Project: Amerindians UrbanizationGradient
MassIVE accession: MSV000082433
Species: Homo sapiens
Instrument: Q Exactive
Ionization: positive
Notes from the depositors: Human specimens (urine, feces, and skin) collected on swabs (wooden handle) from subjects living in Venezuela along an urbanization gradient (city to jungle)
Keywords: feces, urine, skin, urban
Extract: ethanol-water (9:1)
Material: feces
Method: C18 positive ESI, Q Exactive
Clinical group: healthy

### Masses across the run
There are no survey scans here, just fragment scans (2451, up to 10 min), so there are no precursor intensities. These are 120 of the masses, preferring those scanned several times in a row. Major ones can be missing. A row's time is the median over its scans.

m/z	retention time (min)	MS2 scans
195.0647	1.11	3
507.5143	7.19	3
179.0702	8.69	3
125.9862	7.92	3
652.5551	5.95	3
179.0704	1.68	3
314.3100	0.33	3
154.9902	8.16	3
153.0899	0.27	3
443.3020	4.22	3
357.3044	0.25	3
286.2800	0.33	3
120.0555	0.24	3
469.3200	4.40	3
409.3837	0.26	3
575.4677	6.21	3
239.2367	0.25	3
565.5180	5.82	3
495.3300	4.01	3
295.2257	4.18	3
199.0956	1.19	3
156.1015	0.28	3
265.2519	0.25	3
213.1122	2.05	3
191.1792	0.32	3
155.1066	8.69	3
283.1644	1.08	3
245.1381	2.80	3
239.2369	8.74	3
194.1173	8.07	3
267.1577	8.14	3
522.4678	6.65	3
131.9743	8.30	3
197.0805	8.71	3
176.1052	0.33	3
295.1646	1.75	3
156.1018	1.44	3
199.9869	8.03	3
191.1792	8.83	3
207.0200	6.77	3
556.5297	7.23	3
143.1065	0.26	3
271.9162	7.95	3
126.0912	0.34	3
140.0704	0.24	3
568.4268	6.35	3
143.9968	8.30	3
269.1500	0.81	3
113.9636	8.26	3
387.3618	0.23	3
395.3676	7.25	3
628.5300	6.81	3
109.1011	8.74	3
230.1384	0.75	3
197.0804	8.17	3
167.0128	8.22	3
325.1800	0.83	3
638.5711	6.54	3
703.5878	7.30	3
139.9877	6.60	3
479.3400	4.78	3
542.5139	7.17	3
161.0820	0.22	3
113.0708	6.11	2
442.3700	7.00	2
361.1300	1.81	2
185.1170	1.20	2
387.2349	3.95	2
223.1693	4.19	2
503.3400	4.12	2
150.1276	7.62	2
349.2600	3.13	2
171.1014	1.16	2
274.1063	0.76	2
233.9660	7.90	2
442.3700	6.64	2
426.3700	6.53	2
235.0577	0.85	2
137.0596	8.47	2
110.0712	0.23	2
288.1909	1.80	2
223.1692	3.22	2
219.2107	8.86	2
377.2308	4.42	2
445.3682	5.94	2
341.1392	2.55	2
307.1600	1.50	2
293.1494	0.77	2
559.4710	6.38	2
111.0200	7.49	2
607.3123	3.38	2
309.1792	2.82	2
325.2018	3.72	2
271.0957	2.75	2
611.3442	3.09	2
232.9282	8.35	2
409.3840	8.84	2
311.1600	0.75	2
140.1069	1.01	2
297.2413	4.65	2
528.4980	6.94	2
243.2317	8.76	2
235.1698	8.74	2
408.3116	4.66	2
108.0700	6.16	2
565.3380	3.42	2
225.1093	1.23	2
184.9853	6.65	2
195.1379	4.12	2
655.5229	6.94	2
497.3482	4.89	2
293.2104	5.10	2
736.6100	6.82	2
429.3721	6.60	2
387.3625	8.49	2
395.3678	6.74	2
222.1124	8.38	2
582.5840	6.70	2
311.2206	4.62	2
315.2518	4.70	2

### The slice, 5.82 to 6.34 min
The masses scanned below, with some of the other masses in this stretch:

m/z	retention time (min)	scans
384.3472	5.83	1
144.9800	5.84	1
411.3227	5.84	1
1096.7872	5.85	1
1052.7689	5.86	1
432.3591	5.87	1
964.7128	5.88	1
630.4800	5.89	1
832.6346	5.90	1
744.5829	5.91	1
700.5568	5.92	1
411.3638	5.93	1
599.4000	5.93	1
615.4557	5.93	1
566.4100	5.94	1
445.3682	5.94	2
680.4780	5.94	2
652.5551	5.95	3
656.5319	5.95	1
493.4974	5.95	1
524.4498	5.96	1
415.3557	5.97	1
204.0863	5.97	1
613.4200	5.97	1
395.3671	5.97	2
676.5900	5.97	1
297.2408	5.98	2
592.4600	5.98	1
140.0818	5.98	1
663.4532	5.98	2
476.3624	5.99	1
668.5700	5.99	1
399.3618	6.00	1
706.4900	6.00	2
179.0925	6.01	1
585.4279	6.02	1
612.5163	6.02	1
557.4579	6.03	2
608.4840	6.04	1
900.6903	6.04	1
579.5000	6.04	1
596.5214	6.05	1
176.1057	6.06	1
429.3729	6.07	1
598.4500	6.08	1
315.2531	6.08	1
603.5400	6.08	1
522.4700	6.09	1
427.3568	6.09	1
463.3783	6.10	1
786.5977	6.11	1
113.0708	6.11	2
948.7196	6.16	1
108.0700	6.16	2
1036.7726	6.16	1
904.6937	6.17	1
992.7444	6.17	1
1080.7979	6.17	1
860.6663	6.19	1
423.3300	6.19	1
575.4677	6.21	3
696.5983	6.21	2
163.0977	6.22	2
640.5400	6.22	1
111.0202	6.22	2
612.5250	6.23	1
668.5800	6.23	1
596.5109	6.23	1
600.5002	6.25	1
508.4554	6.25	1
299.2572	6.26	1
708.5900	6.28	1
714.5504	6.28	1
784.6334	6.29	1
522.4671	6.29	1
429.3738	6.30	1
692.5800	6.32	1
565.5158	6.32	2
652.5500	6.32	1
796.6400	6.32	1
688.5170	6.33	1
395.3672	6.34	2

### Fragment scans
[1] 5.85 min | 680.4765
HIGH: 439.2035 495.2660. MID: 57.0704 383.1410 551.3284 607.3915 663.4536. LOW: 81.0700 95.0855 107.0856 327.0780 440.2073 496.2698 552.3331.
[M+NH4]+ of C42H63O4P, probably Tris(2,4-di-tert-butylphenyl)phosphate, CC(C)(C)c1ccc(OP(=O)(Oc2ccc(C(C)(C)C)cc2C(C)(C)C)Oc2ccc(C(C)(C)C)cc2C(C)(C)C)c(C(C)(C)C)c1. Class: Organic phosphoric acids and derivatives.
Assigned peaks:
  57.0704: C4H9+
  81.0700: C6H9+
  95.0855: C7H11+
  107.0856: C8H11+
  327.0780: C18H16O4P+
  383.1410: C22H24O4P+
  439.2035: C26H32O4P+
  495.2660: C30H40O4P+
  551.3284: C34H48O4P+
  607.3915: C38H56O4P+ loss of C4H11N
  663.4536: C42H64O4P+ loss of NH3
Possible structures for C42H63O4P [M+NH4]+ (probability):
  84% Tris(2,4-di-tert-butylphenyl)phosphate, CC(C)(C)c1ccc(OP(=O)(Oc2ccc(C(C)(C)C)cc2C(C)(C)C)Oc2ccc(C(C)(C)C)cc2C(C)(C)C)c(C(C)(C)C)c1
  16% none of these

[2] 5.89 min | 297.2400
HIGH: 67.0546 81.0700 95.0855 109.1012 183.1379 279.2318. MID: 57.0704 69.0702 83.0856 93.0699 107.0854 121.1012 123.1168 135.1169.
Tentative composition C18H33O3+. A better scan would help confirm this.
Assigned peaks:
  57.0704: C4H9+
  67.0546: C5H7+
  69.0702: C5H9+
  81.0700: C6H9+
  83.0856: C6H11+
  93.0699: C7H9+
  95.0855: C7H11+
  107.0854: C8H11+
  109.1012: C8H13+
  123.1168: C9H15+
  183.1379: C11H19O2+
  279.2318: C18H31O2+ loss of H2O

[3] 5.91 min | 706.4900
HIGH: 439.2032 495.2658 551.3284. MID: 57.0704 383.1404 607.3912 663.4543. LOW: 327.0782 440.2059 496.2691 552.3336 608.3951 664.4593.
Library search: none. Tentative formulas, best first: C37H74NO7P2+, score 0.09. Small ions: 57.0704 C4H9+.

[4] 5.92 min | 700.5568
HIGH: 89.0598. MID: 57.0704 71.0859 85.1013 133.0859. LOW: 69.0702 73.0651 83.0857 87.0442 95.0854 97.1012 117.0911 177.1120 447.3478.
[M+NH4]+ of C36H74O11; a weak lead is CCCCCCCCCCCCCCCCOCCOCCOCCOCCOCCOCCOCCOCCOCCOCCO or something close to it. Class: Organooxygen compounds.
Assigned peaks:
  57.0704: C4H9+
  69.0702: C5H9+
  71.0859: C5H11+
  73.0651: C4H9O+
  83.0857: C6H11+
  85.1013: C6H13+
  87.0442: C4H7O2+
  89.0598: C4H9O2+
  95.0854: C7H11+
  97.1012: C7H13+
  117.0911: C6H13O2+
  177.1120: C8H17O4+

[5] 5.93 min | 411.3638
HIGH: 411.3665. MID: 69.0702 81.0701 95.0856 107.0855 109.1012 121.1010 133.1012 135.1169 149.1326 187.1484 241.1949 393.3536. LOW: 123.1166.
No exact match. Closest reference: 22R-hydroxycholesterol (LMST01010086), CC(C)CCC(O)C(C)C1CCC2C3CC=C4CC(O)CCC4(C)C3CCC12C ([M+H-H2O]+ 385.3465), shifted by +26.0157 (+C2H2). Ion formula C29H47O+. Suggests C2H2 more (two carbons and a double bond). Treat the relationship as a lead only.
Assigned peaks:
  69.0702: C5H9+
  81.0701: C6H9+
  95.0856: C7H11+
  107.0855: C8H11+
  109.1012: C8H13+
  123.1166: C9H15+
  149.1326: C11H17+
  187.1484: C14H19+
  241.1949: C18H25+
  393.3536: C29H45+ loss of H2O
  411.3665: precursor

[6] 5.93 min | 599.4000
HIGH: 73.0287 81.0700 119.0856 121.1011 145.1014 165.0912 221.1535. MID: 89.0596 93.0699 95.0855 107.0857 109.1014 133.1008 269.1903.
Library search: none. Tentative formulas, best first: C29H59O12+, score 0.38. Small ions: 145.1014 C11H13+, 119.0856 C9H11+, 109.1014 C8H13+, 107.0857 C8H11+, 95.0855 C7H11+, 93.0699 C7H9+, 89.0596 C4H9O2+, 81.0700 C6H9+, 73.0287 C3H5O2+.

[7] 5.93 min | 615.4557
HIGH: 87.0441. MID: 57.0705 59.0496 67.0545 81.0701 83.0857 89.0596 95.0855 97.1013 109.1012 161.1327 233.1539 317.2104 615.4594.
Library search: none. Tentative formulas, best first: C33H63N2O8+, score 0.10. Small ions: 161.1327 C12H17+, 109.1012 C8H13+, 97.1013 C7H13+, 95.0855 C7H11+, 89.0596 C4H9O2+, 87.0441 C4H7O2+, 83.0857 C6H11+, 81.0701 C6H9+, 67.0545 C5H7+, 59.0496 C3H7O+, 57.0705 C4H9+.

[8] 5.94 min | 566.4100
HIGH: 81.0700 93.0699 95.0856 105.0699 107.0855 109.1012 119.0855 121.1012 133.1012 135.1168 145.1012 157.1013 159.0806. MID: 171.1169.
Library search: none. No formula scored well. Small ions: 171.1169 C13H15+, 157.1013 C12H13+, 145.1012 C11H13+, 119.0855 C9H11+, 109.1012 C8H13+, 107.0855 C8H11+, 105.0699 C8H9+, 95.0856 C7H11+, 93.0699 C7H9+, 81.0700 C6H9+.

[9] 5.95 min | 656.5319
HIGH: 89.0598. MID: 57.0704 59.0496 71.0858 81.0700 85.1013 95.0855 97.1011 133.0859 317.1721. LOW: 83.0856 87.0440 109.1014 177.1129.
[M+NH4]+ of C34H70O10; a weak lead is CCCCCCCCCCCCCCCCOCCOCCOCCOCCOCCOCCOCCOCCOCCO or something close to it. Class: Organooxygen compounds.
Assigned peaks:
  57.0704: C4H9+
  59.0496: C3H7O+
  71.0858: C5H11+
  81.0700: C6H9+
  83.0856: C6H11+
  85.1013: C6H13+
  87.0440: C4H7O2+
  95.0855: C7H11+
  97.1011: C7H13+
  109.1014: C8H13+

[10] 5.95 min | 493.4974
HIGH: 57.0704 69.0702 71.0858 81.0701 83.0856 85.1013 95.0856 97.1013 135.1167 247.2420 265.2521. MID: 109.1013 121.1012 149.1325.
C33H65O2+; most likely C33H64O2 as [M+H]+. No structure assigned. Class: Fatty Acyls.
Assigned peaks:
  57.0704: C4H9+
  69.0702: C5H9+
  71.0858: C5H11+
  81.0701: C6H9+
  83.0856: C6H11+
  85.1013: C6H13+
  95.0856: C7H11+
  97.1013: C7H13+
  109.1013: C8H13+
  149.1325: C11H17+
  247.2420: C18H31+
  265.2521: C18H33O+
Possible structures for C33H64O2 [M+H]+ (probability):
  28% pentadecyl (Z)-octadec-9-enoate, CCCCCCCCC=CCCCCCCCC(=O)OCCCCCCCCCCCCCCC
  14% 12-methyltetradecyl (Z)-octadec-9-enoate, CCCCCCCCC=CCCCCCCCC(=O)OCCCCCCCCCCCC(C)CC
  3% 13-methyltetradecyl octadec-10-enoate, CCCCCCCC=CCCCCCCCCC(=O)OCCCCCCCCCCCCC(C)C
  55% none of these

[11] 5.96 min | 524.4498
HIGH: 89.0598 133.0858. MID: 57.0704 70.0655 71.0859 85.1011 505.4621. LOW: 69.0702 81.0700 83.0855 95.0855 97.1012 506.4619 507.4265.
[M+NH4]+ of C28H58O7; a weak lead is CCCCCCCCCCCCCCCCOCCOCCOCCOCCOCCOCCO or something close to it. Class: Organooxygen compounds.
Assigned peaks:
  57.0704: C4H9+
  69.0702: C5H9+
  71.0859: C5H11+
  81.0700: C6H9+
  83.0855: C6H11+
  85.1011: C6H13+
  95.0855: C7H11+
  97.1012: C7H13+
  507.4265: C28H59O7+ loss of NH3

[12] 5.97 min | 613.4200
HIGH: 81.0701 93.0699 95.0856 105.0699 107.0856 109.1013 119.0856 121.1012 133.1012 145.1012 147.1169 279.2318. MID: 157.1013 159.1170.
Tentative composition C41H57O4+.
Assigned peaks:
  81.0701: C6H9+
  93.0699: C7H9+
  95.0856: C7H11+
  105.0699: C8H9+
  107.0856: C8H11+
  109.1013: C8H13+
  119.0856: C9H11+
  145.1012: C11H13+
  147.1169: C11H15+
  157.1013: C12H13+
  159.1170: C12H15+
  279.2318: C18H31O2+

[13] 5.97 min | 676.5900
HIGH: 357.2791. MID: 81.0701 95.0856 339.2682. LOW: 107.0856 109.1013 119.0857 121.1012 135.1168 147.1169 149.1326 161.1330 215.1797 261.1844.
C42H78NO5+; most likely C42H74O5 as [M+NH4]+. No structure assigned. Class: Steroids and steroid derivatives.
Assigned peaks:
  81.0701: C6H9+
  95.0856: C7H11+
  107.0856: C8H11+
  109.1013: C8H13+
  119.0857: C9H11+
  147.1169: C11H15+
  149.1326: C11H17+
  161.1330: C12H17+
  215.1797: C16H23+
  261.1844: C17H25O2+
  339.2682: C24H35O+
  357.2791: C24H37O2+
Possible structures for C42H74O5 [M+NH4]+ (probability):
  7% CCCCCCCCCCCCCCCCCC(=O)OC1CCC2(C)C(C1)CC(O)C1C2CCC2(C)C(C(C)CCC(=O)O)CCC12 (in silico)
  4% CCCCCCCCCCCCCCCCCC(=O)OC1CCC2(C)C(CCC3C2CC(O)C2(C)C(C(C)CCC(=O)O)CCC32)C1
  3% CCCCCCCCCCCCCCCC(=O)OC1CCC2(C)C(CCC3C2CC(O)C2(C)C(C(C)CCC(=O)OCC)CCC32)C1 (in silico)
  86% none of these

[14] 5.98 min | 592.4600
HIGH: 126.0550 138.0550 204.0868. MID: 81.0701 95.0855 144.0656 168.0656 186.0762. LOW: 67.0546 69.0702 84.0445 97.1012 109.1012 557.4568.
Tentative composition C35H62NO6+.
Assigned peaks:
  67.0546: C5H7+
  69.0702: C5H9+
  81.0701: C6H9+
  84.0445: C4H6NO+
  95.0855: C7H11+
  97.1012: C7H13+
  109.1012: C8H13+
  126.0550: C6H8NO2+
  138.0550: C7H8NO2+
  144.0656: C6H10NO3+
  168.0656: C8H10NO3+
  186.0762: C8H12NO4+
  204.0868: C8H14NO5+

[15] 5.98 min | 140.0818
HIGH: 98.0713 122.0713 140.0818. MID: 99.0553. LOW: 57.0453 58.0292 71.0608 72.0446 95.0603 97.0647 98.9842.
Composition C6H10N3O+; not identified further. Class: Organonitrogen compounds.
Assigned peaks:
  57.0453: C2H5N2+ loss of C4H5NO
  58.0292: C2H4NO+ loss of C4H6N2
  71.0608: C3H7N2+ loss of C3H3NO
  95.0603: C5H7N2+ loss of CH3NO
  98.0713: C4H8N3+ loss of C2H2O
  99.0553: C4H7N2O+ loss of C2H3N
  122.0713: C6H8N3+ loss of H2O
  140.0818: precursor

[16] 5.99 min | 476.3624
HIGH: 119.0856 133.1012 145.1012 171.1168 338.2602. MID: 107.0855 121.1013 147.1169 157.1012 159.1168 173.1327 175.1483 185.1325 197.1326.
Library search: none. Tentative formulas, best first: C31H46N3O+, score 0.20. Small ions: 173.1327 C13H17+, 171.1168 C13H15+, 159.1168 C12H15+, 157.1012 C12H13+, 147.1169 C11H15+, 145.1012 C11H13+, 119.0856 C9H11+, 107.0855 C8H11+.

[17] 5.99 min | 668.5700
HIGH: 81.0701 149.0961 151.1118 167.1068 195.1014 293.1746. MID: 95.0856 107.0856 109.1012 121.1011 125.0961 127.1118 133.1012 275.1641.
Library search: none. Tentative formulas, best first: C35H79N3O6P+, score 0.09. Small ions: 109.1012 C8H13+, 107.0856 C8H11+, 95.0856 C7H11+, 81.0701 C6H9+.

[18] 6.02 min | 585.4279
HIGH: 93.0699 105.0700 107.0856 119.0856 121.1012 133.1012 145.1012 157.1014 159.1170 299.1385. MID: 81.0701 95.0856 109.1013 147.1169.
Tentatively Antheraxanthin, CC(C=CC=C(C)C=CC1=C(C)CC(O)CC1(C)C)=CC=CC=C(C)C=CC=C(C)C=CC12OC1(C)CC(O)CC2(C)C (C40H56O3, [M+H]+). Class: Prenol lipids.
Assigned peaks:
  81.0701: C6H9+
  93.0699: C7H9+
  95.0856: C7H11+
  105.0700: C8H9+
  107.0856: C8H11+
  109.1013: C8H13+
  119.0856: C9H11+
  145.1012: C11H13+
  147.1169: C11H15+
  157.1014: C12H13+
  159.1170: C12H15+
Possible structures for C40H56O3 [M+H]+ (probability):
  52% Antheraxanthin, CC(C=CC=C(C)C=CC1=C(C)CC(O)CC1(C)C)=CC=CC=C(C)C=CC=C(C)C=CC12OC1(C)CC(O)CC2(C)C
  14% Flavoxanthin, CC(C=CC=C(C)C=CC1C(C)=CC(O)CC1(C)C)=CC=CC=C(C)C=CC=C(C)C1C=C2C(C)(C)CC(O)CC2(C)O1
  7% CC(C=CC=C(C)C=CC1C(C)=CC(O)CC1(C)C)=CC=CC=C(C)C=CC=C(C)C=CC1(O)C(C)=CC(O)CC1(C)C
  27% none of these

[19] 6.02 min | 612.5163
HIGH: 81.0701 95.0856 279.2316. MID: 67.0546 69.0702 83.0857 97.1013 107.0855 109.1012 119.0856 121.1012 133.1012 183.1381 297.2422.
Probably FA 36:3;O4, C36H66O6, as [M+NH4]+.
Assigned peaks:
  67.0546: C5H7+
  69.0702: C5H9+
  81.0701: C6H9+
  83.0857: C6H11+
  95.0856: C7H11+
  97.1013: C7H13+
  107.0855: C8H11+
  109.1012: C8H13+
  119.0856: C9H11+
  183.1381: C11H19O2+
  279.2316: C18H31O2+
  297.2422: C18H33O3+

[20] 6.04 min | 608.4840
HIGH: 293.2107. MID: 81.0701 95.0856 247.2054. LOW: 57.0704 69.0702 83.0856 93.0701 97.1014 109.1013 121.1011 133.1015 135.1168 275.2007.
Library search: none. Tentative formulas, best first: C36H66NO6+, score 0.23. Small ions: 109.1013 C8H13+, 97.1014 C7H13+, 95.0856 C7H11+, 93.0701 C7H9+, 83.0856 C6H11+, 81.0701 C6H9+, 69.0702 C5H9+, 57.0704 C4H9+.

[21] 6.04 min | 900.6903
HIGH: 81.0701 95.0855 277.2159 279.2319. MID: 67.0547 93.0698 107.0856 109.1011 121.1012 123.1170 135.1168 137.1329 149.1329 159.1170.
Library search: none. No formula scored well. Small ions: 159.1170 C12H15+, 149.1329 C11H17+, 137.1329 C10H17+, 123.1170 C9H15+, 109.1011 C8H13+, 107.0856 C8H11+, 95.0855 C7H11+, 93.0698 C7H9+, 81.0701 C6H9+, 67.0547 C5H7+.

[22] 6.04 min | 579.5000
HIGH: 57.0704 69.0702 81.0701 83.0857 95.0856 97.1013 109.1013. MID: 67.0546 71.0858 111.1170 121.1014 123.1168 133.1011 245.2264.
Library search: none. Tentative formulas, best first: C36H67O5+, score 0.53. Under C36H67O5+: assigned ions: 245.2264 C18H29+, 123.1168 C9H15+, 111.1170 C8H15+, 109.1013 C8H13+, 97.1013 C7H13+, 95.0856 C7H11+, 83.0857 C6H11+, 81.0701 C6H9+, 71.0858 C5H11+, 69.0702 C5H9+, 67.0546 C5H7+, 57.0704 C4H9+.

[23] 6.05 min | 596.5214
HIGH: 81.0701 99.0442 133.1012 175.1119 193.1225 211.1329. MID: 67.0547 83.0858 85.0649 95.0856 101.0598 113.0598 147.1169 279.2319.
Tentative composition C36H70NO5+.
Assigned peaks:
  67.0547: C5H7+
  81.0701: C6H9+
  83.0858: C6H11+
  85.0649: C5H9O+
  95.0856: C7H11+
  99.0442: C5H7O2+
  101.0598: C5H9O2+
  113.0598: C6H9O2+
  147.1169: C11H15+
  175.1119: C12H15O+
  193.1225: C12H17O2+
  211.1329: C12H19O3+
  279.2319: C18H31O2+

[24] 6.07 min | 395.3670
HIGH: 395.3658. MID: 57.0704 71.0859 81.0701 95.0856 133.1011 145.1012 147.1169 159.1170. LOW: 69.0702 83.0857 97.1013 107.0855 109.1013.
C29H47+; most likely C29H50O2 as [M+H-2H2O]+. No structure assigned. Class: Steroids and steroid derivatives.
Assigned peaks:
  57.0704: C4H9+
  69.0702: C5H9+
  71.0859: C5H11+
  81.0701: C6H9+
  83.0857: C6H11+
  95.0856: C7H11+
  97.1013: C7H13+
  107.0855: C8H11+
  109.1013: C8H13+
  145.1012: C11H13+
  147.1169: C11H15+
  159.1170: C12H15+
  395.3658: precursor

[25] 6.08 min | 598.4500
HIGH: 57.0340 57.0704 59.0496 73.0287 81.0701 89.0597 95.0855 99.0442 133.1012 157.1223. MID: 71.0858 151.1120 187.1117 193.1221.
Tentative composition C30H64NO10+.
Assigned peaks:
  57.0340: C3H5O+
  57.0704: C4H9+
  59.0496: C3H7O+
  71.0858: C5H11+
  73.0287: C3H5O2+
  81.0701: C6H9+
  89.0597: C4H9O2+
  95.0855: C7H11+
  99.0442: C5H7O2+
  151.1120: C10H15O+
  157.1223: C9H17O2+
  187.1117: C13H15O+
  193.1221: C12H17O2+

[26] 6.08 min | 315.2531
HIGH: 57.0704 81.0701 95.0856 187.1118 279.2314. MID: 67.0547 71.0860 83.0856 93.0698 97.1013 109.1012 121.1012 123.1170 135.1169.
C18H35O4+; most likely C18H34O4 as [M+H]+. No structure assigned.
Assigned peaks:
  57.0704: C4H9+
  67.0547: C5H7+
  71.0860: C5H11+
  81.0701: C6H9+
  83.0856: C6H11+
  93.0698: C7H9+
  95.0856: C7H11+
  97.1013: C7H13+
  109.1012: C8H13+
  123.1170: C9H15+
  279.2314: C18H31O2+ loss of 2 H2O

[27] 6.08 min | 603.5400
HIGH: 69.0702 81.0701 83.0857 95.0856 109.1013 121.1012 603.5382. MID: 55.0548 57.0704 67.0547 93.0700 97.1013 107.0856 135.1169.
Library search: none. No formula scored well. Small ions: 109.1013 C8H13+, 107.0856 C8H11+, 97.1013 C7H13+, 95.0856 C7H11+, 93.0700 C7H9+, 83.0857 C6H11+, 81.0701 C6H9+, 69.0702 C5H9+, 67.0547 C5H7+, 57.0704 C4H9+, 55.0548 C4H7+.

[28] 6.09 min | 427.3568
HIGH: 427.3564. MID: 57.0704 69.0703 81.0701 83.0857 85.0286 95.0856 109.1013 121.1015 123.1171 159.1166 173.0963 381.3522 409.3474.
Composition C29H47O2+; not identified further. A better scan would help confirm this.
Assigned peaks:
  57.0704: C4H9+
  69.0703: C5H9+
  81.0701: C6H9+
  83.0857: C6H11+
  85.0286: C4H5O2+
  95.0856: C7H11+
  109.1013: C8H13+
  123.1171: C9H15+
  159.1166: C12H15+
  173.0963: C12H13O+
  381.3522: C28H45+ loss of CH2O2
  409.3474: C29H45O+ loss of H2O
  427.3564: precursor

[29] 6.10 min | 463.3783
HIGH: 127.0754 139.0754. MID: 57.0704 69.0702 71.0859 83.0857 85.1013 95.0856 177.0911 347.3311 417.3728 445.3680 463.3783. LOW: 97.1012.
Composition C29H51O4+; not identified further.
Assigned peaks:
  57.0704: C4H9+
  69.0702: C5H9+
  71.0859: C5H11+
  83.0857: C6H11+
  85.1013: C6H13+
  95.0856: C7H11+
  97.1012: C7H13+
  127.0754: C7H11O2+
  139.0754: C8H11O2+
  177.0911: C11H13O2+
  347.3311: C24H43O+
  417.3728: C28H49O2+ loss of CH2O2
  445.3680: C29H49O3+ loss of H2O
  463.3783: precursor

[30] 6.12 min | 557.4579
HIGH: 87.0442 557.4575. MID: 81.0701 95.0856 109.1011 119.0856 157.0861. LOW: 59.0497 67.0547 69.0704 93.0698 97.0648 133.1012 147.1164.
Tentative composition C36H61O4+. A better scan would help confirm this.
Assigned peaks:
  59.0497: C3H7O+
  67.0547: C5H7+
  69.0704: C5H9+
  81.0701: C6H9+
  87.0442: C4H7O2+
  93.0698: C7H9+
  95.0856: C7H11+
  97.0648: C6H9O+
  109.1011: C8H13+
  119.0856: C9H11+
  147.1164: C11H15+
  157.0861: C8H13O3+
  557.4575: precursor

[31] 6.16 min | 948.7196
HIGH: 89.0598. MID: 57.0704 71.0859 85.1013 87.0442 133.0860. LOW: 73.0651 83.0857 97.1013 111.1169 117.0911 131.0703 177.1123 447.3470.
C48H102NO16+; most likely C48H98O16 as [M+NH4]+. No structure assigned.
Assigned peaks:
  57.0704: C4H9+
  71.0859: C5H11+
  73.0651: C4H9O+
  83.0857: C6H11+
  85.1013: C6H13+
  87.0442: C4H7O2+
  89.0598: C4H9O2+
  97.1013: C7H13+
  111.1169: C8H15+
  117.0911: C6H13O2+
  177.1123: C8H17O4+
  447.3470: C28H47O4+
Possible structures for C48H98O16 [M+NH4]+ (probability):
  48% CCCCCCCCCCCCCCCCCCOCCOCCOCCOCCOCCOCCOCCOCCOCCOCCOCCOCCOCCOCCOCCO
  52% none of these

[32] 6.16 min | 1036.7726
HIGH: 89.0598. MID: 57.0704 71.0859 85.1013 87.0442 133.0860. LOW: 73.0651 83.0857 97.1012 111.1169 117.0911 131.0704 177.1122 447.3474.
C52H110NO18+; most likely C52H106O18 as [M+NH4]+. No structure assigned.
Assigned peaks:
  57.0704: C4H9+
  71.0859: C5H11+
  73.0651: C4H9O+
  83.0857: C6H11+
  85.1013: C6H13+
  87.0442: C4H7O2+
  89.0598: C4H9O2+
  97.1012: C7H13+
  111.1169: C8H15+
  117.0911: C6H13O2+
  131.0704: C6H11O3+
  177.1122: C8H17O4+
  447.3474: C28H47O4+
Possible structures for C52H106O18 [M+NH4]+ (probability):
  48% CCCCCCCCCCCCCCCCCCOCCOCCOCCOCCOCCOCCOCCOCCOCCOCCOCCOCCOCCOCCOCCOCCOCCO
  52% none of these

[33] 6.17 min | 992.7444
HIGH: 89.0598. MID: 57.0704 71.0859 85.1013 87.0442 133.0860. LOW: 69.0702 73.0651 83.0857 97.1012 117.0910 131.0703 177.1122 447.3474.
[M+NH4]+ of C50H102O17; a weak lead is CCCCCCCCCCCCCCCCCCOCCOCCOCCOCCOCCOCCOCCOCCOCCOCCOCCOCCOCCOCCOCCOCCO or something close to it.
Assigned peaks:
  57.0704: C4H9+
  71.0859: C5H11+
  73.0651: C4H9O+
  83.0857: C6H11+
  85.1013: C6H13+
  87.0442: C4H7O2+
  89.0598: C4H9O2+
  97.1012: C7H13+
  117.0910: C6H13O2+
  131.0703: C6H11O3+
  177.1122: C8H17O4+
  447.3474: C28H47O4+

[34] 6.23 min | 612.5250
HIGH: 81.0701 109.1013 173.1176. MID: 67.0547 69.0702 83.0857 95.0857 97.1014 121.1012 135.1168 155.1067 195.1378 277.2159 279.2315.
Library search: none. No formula scored well. Small ions: 109.1013 C8H13+, 97.1014 C7H13+, 95.0857 C7H11+, 83.0857 C6H11+, 81.0701 C6H9+, 69.0702 C5H9+, 67.0547 C5H7+.

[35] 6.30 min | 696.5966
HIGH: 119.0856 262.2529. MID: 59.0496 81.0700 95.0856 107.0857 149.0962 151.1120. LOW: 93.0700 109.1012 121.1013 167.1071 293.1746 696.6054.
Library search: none. Tentative formulas, best first: C45H78NO4+, score 0.15. Small ions: 119.0856 C9H11+, 109.1012 C8H13+, 107.0857 C8H11+, 95.0856 C7H11+, 93.0700 C7H9+, 81.0700 C6H9+, 59.0496 C3H7O+.

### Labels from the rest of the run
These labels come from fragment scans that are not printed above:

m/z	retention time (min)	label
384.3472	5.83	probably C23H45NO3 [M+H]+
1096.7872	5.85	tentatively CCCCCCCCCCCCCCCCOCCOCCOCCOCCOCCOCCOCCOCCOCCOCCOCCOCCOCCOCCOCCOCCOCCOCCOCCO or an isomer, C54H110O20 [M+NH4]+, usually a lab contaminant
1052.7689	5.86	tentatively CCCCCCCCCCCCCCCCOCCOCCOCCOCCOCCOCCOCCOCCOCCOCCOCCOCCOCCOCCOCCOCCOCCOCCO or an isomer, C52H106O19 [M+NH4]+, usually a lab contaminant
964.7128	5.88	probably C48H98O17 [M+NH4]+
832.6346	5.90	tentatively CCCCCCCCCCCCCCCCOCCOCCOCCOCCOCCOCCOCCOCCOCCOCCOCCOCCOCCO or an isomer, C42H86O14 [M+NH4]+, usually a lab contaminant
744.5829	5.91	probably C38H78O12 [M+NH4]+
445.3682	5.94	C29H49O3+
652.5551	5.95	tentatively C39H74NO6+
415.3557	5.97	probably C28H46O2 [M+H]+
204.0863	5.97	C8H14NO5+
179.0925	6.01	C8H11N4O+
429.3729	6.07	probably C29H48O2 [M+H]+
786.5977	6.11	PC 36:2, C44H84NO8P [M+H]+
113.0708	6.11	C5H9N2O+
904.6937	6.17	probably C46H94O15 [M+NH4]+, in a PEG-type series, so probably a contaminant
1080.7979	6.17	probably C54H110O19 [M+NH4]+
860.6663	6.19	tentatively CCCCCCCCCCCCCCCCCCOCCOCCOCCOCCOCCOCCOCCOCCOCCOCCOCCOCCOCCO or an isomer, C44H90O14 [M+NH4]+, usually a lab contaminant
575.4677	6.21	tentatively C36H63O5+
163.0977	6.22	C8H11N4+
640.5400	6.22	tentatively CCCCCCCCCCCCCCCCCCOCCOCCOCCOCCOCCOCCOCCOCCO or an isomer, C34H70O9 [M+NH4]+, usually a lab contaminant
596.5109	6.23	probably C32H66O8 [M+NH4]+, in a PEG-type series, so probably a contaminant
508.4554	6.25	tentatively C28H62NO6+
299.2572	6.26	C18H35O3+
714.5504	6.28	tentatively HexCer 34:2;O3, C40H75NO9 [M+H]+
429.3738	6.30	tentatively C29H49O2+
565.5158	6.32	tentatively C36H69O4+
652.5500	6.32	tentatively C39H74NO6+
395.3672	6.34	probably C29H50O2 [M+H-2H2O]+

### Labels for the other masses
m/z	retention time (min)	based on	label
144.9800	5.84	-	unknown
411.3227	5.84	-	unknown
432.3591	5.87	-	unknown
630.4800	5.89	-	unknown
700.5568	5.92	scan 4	tentatively CCCCCCCCCCCCCCCCOCCOCCOCCOCCOCCOCCOCCOCCOCCOCCO or an isomer, C36H74O11 [M+NH4]+, usually a lab contaminant
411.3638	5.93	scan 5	C29H47O+
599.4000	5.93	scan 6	unknown
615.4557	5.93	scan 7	unknown
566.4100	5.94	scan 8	unknown
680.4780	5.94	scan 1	likely Tris(2,4-di-tert-butylphenyl)phosphate, C42H63O4P [M+NH4]+, usually a lab contaminant
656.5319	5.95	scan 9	tentatively CCCCCCCCCCCCCCCCOCCOCCOCCOCCOCCOCCOCCOCCOCCO or an isomer, C34H70O10 [M+NH4]+, usually a lab contaminant
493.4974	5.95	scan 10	probably C33H64O2 [M+H]+
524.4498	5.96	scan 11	tentatively CCCCCCCCCCCCCCCCOCCOCCOCCOCCOCCOCCO or an isomer, C28H58O7 [M+NH4]+, usually a lab contaminant
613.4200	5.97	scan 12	tentatively C41H57O4+
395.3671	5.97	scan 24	probably C29H50O2 [M+H-2H2O]+
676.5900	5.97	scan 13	probably C42H74O5 [M+NH4]+
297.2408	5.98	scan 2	tentatively C18H33O3+
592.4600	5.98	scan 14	tentatively C35H62NO6+
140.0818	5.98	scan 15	C6H10N3O+
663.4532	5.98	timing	probably [M+H]+ of the molecule that gives 680.4780 (likely Tris(2,4-di-tert-butylphenyl)phosphate), usually a lab contaminant
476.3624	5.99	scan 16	unknown
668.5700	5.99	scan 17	unknown
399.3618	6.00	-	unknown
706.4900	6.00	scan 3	unknown
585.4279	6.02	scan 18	tentatively Antheraxanthin, C40H56O3 [M+H]+
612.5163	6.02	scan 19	likely FA 36:3;O4, C36H66O6 [M+NH4]+
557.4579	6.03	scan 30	tentatively C36H61O4+
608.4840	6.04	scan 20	unknown
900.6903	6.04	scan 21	unknown
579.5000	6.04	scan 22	unknown
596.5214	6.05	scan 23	tentatively C36H70NO5+
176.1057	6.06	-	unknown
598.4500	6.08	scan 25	tentatively C30H64NO10+
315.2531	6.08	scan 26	probably C18H34O4 [M+H]+
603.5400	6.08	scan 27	unknown
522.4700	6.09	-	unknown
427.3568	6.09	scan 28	probably C29H47O2+
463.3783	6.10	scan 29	C29H51O4+
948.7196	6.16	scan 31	probably C48H98O16 [M+NH4]+, in a PEG-type series, so probably a contaminant
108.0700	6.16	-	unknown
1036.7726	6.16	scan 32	probably C52H106O18 [M+NH4]+
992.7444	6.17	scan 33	tentatively CCCCCCCCCCCCCCCCCCOCCOCCOCCOCCOCCOCCOCCOCCOCCOCCOCCOCCOCCOCCOCCOCCO or an isomer, C50H102O17 [M+NH4]+, usually a lab contaminant
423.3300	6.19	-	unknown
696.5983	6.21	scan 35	unknown
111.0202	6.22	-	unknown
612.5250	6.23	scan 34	unknown
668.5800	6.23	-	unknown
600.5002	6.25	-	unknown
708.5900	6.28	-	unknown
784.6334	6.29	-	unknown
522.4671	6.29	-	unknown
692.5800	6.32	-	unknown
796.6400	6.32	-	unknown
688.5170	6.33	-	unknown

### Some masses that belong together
- At 5.94 min, 2 masses probably come from one molecule, likely Tris(2,4-di-tert-butylphenyl)phosphate (C42H63O4P), usually a lab contaminant: 680.4780 [M+NH4]+ and 663.4532 [M+H]+.